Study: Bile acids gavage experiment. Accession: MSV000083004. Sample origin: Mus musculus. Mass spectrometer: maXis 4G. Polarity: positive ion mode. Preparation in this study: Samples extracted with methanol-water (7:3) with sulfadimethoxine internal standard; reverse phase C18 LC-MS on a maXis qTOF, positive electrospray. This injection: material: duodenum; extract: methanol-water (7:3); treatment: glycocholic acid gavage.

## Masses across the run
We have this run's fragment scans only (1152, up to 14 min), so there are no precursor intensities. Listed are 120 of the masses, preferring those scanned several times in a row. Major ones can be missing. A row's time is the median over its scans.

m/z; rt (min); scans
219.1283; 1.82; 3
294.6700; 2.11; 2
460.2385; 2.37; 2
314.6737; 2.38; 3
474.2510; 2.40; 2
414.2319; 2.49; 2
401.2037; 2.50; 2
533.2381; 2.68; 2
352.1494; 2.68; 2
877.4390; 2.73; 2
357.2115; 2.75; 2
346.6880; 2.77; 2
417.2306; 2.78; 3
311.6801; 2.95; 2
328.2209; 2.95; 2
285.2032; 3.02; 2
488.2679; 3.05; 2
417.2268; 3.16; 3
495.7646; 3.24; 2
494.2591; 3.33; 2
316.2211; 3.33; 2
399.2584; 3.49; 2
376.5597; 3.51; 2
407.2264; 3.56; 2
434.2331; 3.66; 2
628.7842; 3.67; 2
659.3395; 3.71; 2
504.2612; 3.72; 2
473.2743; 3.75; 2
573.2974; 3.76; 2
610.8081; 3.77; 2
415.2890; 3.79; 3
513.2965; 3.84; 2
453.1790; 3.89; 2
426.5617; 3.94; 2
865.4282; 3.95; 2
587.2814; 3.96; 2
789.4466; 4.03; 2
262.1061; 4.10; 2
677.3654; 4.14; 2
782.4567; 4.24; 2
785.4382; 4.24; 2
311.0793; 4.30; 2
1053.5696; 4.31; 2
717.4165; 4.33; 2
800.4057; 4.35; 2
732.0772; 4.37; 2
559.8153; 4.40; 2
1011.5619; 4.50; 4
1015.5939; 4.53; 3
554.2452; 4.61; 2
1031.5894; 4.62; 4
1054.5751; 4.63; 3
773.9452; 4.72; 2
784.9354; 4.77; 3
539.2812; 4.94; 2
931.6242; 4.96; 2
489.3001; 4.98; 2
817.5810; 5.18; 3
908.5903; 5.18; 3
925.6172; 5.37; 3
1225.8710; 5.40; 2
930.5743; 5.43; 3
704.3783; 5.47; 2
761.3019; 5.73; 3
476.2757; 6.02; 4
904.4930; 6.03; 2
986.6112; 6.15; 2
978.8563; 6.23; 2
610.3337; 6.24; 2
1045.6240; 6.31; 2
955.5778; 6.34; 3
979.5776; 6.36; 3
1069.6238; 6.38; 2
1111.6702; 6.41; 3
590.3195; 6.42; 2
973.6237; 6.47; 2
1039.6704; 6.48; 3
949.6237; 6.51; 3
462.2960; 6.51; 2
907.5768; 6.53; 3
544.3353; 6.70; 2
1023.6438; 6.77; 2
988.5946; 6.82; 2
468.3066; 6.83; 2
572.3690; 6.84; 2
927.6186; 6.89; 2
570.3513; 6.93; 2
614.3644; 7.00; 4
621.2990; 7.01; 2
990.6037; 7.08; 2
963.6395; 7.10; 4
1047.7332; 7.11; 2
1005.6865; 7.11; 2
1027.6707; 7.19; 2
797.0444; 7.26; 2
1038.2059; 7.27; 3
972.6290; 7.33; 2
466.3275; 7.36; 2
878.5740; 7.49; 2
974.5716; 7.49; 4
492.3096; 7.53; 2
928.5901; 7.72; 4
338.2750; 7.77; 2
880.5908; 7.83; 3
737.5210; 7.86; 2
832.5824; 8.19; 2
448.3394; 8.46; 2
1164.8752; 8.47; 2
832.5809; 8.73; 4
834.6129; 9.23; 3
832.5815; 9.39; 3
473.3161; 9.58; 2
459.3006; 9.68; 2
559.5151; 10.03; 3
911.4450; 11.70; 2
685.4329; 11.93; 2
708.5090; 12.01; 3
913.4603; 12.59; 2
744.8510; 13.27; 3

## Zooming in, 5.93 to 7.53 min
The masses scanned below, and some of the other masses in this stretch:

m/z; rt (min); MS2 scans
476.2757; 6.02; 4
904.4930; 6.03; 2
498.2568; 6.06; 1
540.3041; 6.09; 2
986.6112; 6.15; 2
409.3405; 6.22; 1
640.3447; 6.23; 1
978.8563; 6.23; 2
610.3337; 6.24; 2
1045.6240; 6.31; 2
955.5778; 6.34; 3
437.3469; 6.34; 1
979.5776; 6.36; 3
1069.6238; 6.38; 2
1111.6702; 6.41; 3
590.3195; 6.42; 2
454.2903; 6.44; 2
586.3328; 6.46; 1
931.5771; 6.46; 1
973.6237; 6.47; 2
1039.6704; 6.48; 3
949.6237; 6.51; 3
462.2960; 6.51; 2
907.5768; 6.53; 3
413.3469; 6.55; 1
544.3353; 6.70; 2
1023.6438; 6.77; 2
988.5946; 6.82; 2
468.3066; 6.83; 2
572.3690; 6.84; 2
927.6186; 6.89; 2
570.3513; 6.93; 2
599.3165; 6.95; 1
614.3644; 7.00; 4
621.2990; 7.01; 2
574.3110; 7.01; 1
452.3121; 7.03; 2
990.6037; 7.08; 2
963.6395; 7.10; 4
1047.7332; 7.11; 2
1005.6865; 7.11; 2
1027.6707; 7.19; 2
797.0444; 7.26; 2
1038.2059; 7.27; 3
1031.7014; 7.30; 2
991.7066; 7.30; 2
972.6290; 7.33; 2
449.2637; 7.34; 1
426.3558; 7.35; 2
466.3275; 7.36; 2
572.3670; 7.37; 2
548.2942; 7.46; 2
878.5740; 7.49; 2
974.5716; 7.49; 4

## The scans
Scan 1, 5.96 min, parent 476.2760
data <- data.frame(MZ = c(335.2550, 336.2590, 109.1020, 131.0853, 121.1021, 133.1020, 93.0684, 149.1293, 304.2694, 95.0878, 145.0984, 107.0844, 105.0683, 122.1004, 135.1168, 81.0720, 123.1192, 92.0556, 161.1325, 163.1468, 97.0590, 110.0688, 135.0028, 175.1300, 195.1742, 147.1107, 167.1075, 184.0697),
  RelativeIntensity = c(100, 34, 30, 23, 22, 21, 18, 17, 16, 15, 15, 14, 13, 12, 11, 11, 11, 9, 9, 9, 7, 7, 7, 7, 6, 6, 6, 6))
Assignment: Ion formula probably C23H43NO7P+.

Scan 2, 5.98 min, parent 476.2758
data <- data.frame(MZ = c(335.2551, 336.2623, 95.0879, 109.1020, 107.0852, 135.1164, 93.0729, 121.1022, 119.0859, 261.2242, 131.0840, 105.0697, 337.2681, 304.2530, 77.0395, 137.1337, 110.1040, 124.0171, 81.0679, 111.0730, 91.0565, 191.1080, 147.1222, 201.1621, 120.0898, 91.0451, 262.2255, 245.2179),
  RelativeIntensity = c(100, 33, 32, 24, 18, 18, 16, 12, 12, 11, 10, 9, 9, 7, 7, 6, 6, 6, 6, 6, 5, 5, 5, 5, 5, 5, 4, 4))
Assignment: Ion formula probably C23H43NO7P+.

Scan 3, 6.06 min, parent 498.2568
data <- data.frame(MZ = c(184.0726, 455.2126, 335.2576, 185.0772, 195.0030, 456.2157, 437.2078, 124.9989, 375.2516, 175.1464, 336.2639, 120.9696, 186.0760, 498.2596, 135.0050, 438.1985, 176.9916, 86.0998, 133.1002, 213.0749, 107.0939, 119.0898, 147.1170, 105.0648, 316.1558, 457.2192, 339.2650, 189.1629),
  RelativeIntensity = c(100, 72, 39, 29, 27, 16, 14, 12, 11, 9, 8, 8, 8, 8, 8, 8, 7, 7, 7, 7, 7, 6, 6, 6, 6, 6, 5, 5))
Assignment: The ion is C23H42NNaO7P+. A better scan would help confirm this. (p = 0.95).
Assigned peaks: 498.2596 C23H42NNaO7P+ precursor; 375.2516 C21H36NaO4+; 335.2576 C21H35O3+; 195.0030 C3H9NaO6P+; 189.1629 C14H21+; 176.9916 C3H7NaO5P+; 147.1170 C11H15+; 135.0050 C5H4NaO3+; 133.1002 C10H13+

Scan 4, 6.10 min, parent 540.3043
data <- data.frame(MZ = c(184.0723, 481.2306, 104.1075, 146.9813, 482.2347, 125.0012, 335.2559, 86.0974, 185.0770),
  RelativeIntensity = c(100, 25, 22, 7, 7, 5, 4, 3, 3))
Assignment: Ion formula probably C26H48NNaO7P+. (p = 0.63).
Assigned peaks: 481.2306 C23H39NaO7P+ (C3H9N lost); 335.2559 C19H36NaO3+; 146.9813 C2H5NaO4P+; 104.1075 C5H14NO+

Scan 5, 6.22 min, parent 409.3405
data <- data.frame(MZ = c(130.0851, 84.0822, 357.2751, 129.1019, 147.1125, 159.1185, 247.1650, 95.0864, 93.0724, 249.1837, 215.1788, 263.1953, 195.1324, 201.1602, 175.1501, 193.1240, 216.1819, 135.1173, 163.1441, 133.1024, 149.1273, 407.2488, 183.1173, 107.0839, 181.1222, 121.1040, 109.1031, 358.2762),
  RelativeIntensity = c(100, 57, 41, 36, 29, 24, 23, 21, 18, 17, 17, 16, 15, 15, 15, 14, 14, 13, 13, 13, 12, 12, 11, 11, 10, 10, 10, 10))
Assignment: The ion is C24H45N2O3+. A better scan would help confirm this.

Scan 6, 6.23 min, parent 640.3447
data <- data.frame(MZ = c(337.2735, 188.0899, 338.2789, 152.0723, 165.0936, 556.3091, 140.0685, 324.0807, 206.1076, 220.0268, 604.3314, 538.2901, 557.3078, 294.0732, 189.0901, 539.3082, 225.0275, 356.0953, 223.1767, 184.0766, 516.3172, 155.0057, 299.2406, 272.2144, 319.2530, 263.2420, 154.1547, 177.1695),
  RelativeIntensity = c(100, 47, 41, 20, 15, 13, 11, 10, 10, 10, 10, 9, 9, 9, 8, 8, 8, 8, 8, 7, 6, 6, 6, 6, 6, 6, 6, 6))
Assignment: The ion is C29H55NO12P+.

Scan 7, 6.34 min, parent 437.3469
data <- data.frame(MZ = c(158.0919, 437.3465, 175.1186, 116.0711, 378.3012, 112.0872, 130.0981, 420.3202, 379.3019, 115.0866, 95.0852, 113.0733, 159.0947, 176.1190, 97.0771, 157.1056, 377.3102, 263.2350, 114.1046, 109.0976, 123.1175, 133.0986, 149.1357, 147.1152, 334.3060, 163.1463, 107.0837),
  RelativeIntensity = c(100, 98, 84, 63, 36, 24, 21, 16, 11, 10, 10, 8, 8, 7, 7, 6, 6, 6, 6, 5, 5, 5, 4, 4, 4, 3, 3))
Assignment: A weak lead: FA 18:2 amide of arginine, C24H44N4O3, [M+H]+. (p = 0.50).
Assigned peaks: 437.3465 C24H45N4O3+ precursor; 420.3202 C24H42N3O3+ (NH3 lost); 378.3012 C23H40NO3+ (CH5N3 lost); 175.1186 C6H15N4O2+; 158.0919 C6H12N3O2+; 130.0981 C5H12N3O+; 123.1175 C9H15+; 116.0711 C5H10NO2+; 115.0866 C5H11N2O+; 112.0872 C5H10N3+; 95.0852 C7H11+

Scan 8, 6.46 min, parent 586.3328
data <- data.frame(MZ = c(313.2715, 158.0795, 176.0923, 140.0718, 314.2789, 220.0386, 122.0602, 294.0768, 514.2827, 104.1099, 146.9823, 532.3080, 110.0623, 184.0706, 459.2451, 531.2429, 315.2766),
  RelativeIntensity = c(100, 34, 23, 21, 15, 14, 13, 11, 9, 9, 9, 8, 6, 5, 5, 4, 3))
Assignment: Ion formula probably C26H53NO11P+. A better scan would help confirm this.

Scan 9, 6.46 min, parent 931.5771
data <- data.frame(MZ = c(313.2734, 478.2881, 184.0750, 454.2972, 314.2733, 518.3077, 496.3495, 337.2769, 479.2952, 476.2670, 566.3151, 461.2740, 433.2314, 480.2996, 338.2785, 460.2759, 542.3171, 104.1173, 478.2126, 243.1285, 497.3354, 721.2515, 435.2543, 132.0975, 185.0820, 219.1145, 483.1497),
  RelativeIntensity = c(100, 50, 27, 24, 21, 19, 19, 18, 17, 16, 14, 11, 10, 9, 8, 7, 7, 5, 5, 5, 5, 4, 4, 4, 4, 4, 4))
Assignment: A weak lead: LPC 14:1, C22H44NO7P, [2M+H]+. This ion alone may not settle the call. (p = 0.53).
Assigned peaks: 518.3077 C22H49NO10P+; 496.3495 C27H48N2O6+•; 480.2996 C23H48NO5P2+; 476.2670 C23H44NO5P2+; 313.2734 C19H37O3+; 219.1145 C10H20O3P+; 184.0750 C12H10NO+

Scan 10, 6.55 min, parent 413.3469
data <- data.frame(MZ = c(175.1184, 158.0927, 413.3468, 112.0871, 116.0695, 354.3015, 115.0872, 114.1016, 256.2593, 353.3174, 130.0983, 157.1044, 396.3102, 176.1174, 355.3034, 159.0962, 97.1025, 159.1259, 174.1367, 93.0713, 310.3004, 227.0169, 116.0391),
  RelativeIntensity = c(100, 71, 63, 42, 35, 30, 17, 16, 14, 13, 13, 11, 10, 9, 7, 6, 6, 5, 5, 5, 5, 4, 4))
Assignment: [M+H]+ of C22H44N4O3; a weak lead is C16:0 N-Acyl Arginine, CCCCCCCCCCCCCCCC(=O)NC(CCCN=C(N)N)C(=O)O or something close to it. (p = 0.69). Class: Carboxylic acids and derivatives.
Assigned peaks: 413.3468 C22H45N4O3+ precursor; 176.1174 C10H14N3+; 175.1184 C6H15N4O2+; 158.0927 C6H12N3O2+; 115.0872 C5H11N2O+; 114.1016 C5H12N3+; 112.0871 C5H10N3+

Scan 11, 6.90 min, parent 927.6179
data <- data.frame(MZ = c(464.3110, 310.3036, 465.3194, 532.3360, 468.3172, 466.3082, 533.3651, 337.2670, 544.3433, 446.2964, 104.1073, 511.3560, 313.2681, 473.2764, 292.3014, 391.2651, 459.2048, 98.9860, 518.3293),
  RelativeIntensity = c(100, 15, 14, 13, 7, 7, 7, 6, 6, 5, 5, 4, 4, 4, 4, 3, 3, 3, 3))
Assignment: Ion formula probably C46H93N2O12P2+. This ion alone may not settle the call. (p = 0.77).
Assigned peaks: 511.3560 C29H52O5P+; 473.2764 C23H42N2O6P+; 468.3172 C22H46NO9+; 465.3194 C27H45O6+; 464.3110 C27H44O6+•; 104.1073 C5H14NO+

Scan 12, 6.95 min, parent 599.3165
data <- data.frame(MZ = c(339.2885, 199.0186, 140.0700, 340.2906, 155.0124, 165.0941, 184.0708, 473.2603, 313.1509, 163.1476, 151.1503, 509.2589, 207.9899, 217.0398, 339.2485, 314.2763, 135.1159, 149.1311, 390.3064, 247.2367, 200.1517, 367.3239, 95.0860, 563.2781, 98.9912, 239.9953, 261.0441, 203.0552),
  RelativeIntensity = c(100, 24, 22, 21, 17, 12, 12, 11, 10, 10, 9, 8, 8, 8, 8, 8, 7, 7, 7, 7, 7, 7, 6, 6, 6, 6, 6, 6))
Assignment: Probably LPI 18:1, C27H51O12P, as [M+H]+. A better scan would help confirm this. (p = 0.71).
Assigned peaks: 339.2885 C21H39O3+; 203.0552 C8H11O6+; 163.1476 C12H19+; 135.1159 C10H15+; 95.0860 C7H11+

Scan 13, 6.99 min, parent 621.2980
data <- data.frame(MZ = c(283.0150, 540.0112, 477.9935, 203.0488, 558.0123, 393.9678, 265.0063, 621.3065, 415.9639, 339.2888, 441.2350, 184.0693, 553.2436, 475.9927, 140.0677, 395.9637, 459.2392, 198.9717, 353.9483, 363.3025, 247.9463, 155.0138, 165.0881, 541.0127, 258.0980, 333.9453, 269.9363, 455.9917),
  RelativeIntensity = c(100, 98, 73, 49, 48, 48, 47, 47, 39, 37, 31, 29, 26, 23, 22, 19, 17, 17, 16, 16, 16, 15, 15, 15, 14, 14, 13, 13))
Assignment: Comes out with scan 12, and together they fit one molecule, C27H51O12P, as [M+H]+ there and [M+Na]+ here. That would make the ion C27H51NaO12P+.

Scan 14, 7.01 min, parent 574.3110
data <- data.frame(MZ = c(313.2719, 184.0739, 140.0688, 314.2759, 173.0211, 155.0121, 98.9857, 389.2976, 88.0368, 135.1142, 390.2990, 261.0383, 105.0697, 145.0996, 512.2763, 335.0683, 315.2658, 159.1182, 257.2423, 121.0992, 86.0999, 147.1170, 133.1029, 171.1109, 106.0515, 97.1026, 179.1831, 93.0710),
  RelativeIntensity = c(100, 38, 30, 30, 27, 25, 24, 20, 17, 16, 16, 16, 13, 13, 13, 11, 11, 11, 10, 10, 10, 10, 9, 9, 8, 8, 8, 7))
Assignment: Ion formula probably C28H49NO9P+.

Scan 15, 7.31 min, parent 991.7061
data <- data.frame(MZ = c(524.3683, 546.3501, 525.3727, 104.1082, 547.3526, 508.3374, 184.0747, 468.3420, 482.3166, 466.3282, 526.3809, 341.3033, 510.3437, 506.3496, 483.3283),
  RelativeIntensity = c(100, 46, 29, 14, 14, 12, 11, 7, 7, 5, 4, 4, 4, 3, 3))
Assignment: Ion formula probably C56H100N2O10P+. This ion alone may not settle the call. Some main peaks are unassigned, so the spectrum may be mixed.

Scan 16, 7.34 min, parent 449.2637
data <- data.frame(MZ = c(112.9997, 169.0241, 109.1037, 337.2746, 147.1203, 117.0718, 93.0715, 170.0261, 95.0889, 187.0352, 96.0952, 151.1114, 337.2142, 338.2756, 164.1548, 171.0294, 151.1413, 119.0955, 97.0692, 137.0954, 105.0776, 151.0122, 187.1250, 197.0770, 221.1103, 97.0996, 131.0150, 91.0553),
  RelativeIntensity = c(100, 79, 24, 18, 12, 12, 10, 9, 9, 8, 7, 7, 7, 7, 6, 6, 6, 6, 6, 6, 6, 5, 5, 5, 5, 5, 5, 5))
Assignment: [M+H]+ of C22H41O7P; probably CCCCCC=CCC=CCCCCCCCC(=O)OCC(O)COP(=O)(O)OC or a near isomer. Some main peaks are unassigned, so the spectrum may be mixed.

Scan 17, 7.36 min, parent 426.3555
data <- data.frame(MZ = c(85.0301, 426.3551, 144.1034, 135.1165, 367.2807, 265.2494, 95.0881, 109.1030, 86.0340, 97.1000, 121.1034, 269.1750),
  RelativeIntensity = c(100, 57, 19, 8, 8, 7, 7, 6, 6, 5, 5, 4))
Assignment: The ion is C25H48NO4+. A better scan would help confirm this. Some main peaks are unassigned, so the spectrum may be mixed.

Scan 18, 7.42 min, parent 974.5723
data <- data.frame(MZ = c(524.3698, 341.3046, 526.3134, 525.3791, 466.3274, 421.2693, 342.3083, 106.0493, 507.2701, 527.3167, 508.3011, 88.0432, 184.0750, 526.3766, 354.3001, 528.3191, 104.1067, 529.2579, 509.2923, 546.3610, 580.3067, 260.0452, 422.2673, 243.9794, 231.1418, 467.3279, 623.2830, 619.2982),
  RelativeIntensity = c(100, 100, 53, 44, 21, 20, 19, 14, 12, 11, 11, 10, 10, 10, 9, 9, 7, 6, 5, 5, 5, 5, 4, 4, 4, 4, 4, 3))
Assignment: By mass alone: 106.0493 C3H8NO3+, 104.1067 C5H14NO+. No formula scored well. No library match.

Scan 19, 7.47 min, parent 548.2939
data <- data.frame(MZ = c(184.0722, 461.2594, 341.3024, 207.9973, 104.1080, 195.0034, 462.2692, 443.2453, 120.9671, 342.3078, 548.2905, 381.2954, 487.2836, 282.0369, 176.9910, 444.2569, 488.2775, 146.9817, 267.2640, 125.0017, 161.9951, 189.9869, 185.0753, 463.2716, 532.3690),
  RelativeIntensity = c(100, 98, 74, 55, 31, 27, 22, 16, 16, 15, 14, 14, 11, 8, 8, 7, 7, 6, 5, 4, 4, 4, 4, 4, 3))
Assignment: The ion is C24H48NNaO9P+.

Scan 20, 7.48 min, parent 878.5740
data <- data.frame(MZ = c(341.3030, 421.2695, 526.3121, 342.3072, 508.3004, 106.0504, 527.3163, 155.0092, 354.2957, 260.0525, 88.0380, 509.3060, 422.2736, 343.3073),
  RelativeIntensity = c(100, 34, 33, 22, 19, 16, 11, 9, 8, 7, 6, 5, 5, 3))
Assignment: Ion formula probably C45H85NO13P+. A better scan would help confirm this.

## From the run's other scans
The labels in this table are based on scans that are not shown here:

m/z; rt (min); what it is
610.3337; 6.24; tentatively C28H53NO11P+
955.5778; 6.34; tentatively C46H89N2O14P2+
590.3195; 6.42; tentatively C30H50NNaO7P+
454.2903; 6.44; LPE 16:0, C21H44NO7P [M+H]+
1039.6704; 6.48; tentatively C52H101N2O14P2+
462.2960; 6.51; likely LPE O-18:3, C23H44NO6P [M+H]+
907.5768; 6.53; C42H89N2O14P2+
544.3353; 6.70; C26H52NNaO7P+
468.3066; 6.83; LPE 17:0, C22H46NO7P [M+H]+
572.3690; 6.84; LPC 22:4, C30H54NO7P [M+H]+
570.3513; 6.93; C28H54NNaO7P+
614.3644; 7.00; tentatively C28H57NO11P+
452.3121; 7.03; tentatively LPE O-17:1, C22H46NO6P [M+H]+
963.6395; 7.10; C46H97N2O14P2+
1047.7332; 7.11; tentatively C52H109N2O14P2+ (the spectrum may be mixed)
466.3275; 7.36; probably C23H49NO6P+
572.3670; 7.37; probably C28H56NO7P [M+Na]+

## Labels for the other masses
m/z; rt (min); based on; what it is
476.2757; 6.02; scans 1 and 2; tentatively C23H43NO7P+
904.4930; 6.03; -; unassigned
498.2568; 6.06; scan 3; probably C23H42NNaO7P+
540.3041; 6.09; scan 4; tentatively C26H48NNaO7P+
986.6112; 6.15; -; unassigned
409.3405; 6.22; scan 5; probably C24H45N2O3+
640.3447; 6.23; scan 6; probably C29H55NO12P+
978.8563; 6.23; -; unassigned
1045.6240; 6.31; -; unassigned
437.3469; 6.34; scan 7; tentatively FA 18:2 amide of arginine, C24H44N4O3 [M+H]+
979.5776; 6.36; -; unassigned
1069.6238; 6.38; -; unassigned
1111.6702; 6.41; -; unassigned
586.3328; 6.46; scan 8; tentatively C26H53NO11P+
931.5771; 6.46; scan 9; tentatively LPC 14:1, C22H44NO7P [2M+H]+
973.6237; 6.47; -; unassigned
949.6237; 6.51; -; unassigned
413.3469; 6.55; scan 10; tentatively C16:0 N-Acyl Arginine or an isomer, C22H44N4O3 [M+H]+
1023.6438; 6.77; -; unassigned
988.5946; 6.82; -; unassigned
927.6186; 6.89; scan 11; tentatively C46H93N2O12P2+
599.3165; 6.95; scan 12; likely LPI 18:1, C27H51O12P [M+H]+
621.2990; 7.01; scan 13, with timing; probably [M+Na]+ of the molecule that gives 599.3165 (likely LPI 18:1)
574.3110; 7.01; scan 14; tentatively C28H49NO9P+
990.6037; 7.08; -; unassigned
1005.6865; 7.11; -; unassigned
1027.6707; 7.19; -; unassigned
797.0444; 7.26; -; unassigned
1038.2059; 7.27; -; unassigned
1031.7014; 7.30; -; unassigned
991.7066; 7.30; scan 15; tentatively C56H100N2O10P+ (the spectrum may be mixed)
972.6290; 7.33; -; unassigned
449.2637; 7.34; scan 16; likely CCCCCC=CCC=CCCCCCCCC(=O)OCC(O)COP(=O)(O)OC or an isomer, C22H41O7P [M+H]+ (the spectrum may be mixed)
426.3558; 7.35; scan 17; probably C25H48NO4+ (the spectrum may be mixed)
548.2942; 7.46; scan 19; probably C24H48NNaO9P+
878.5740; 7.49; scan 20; tentatively C45H85NO13P+
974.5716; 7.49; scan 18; unassigned

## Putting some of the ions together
- At 6.95 min, 2 masses probably come from one molecule, likely LPI 18:1 (C27H51O12P): 599.3165 [M+H]+ and 621.2990 [M+Na]+.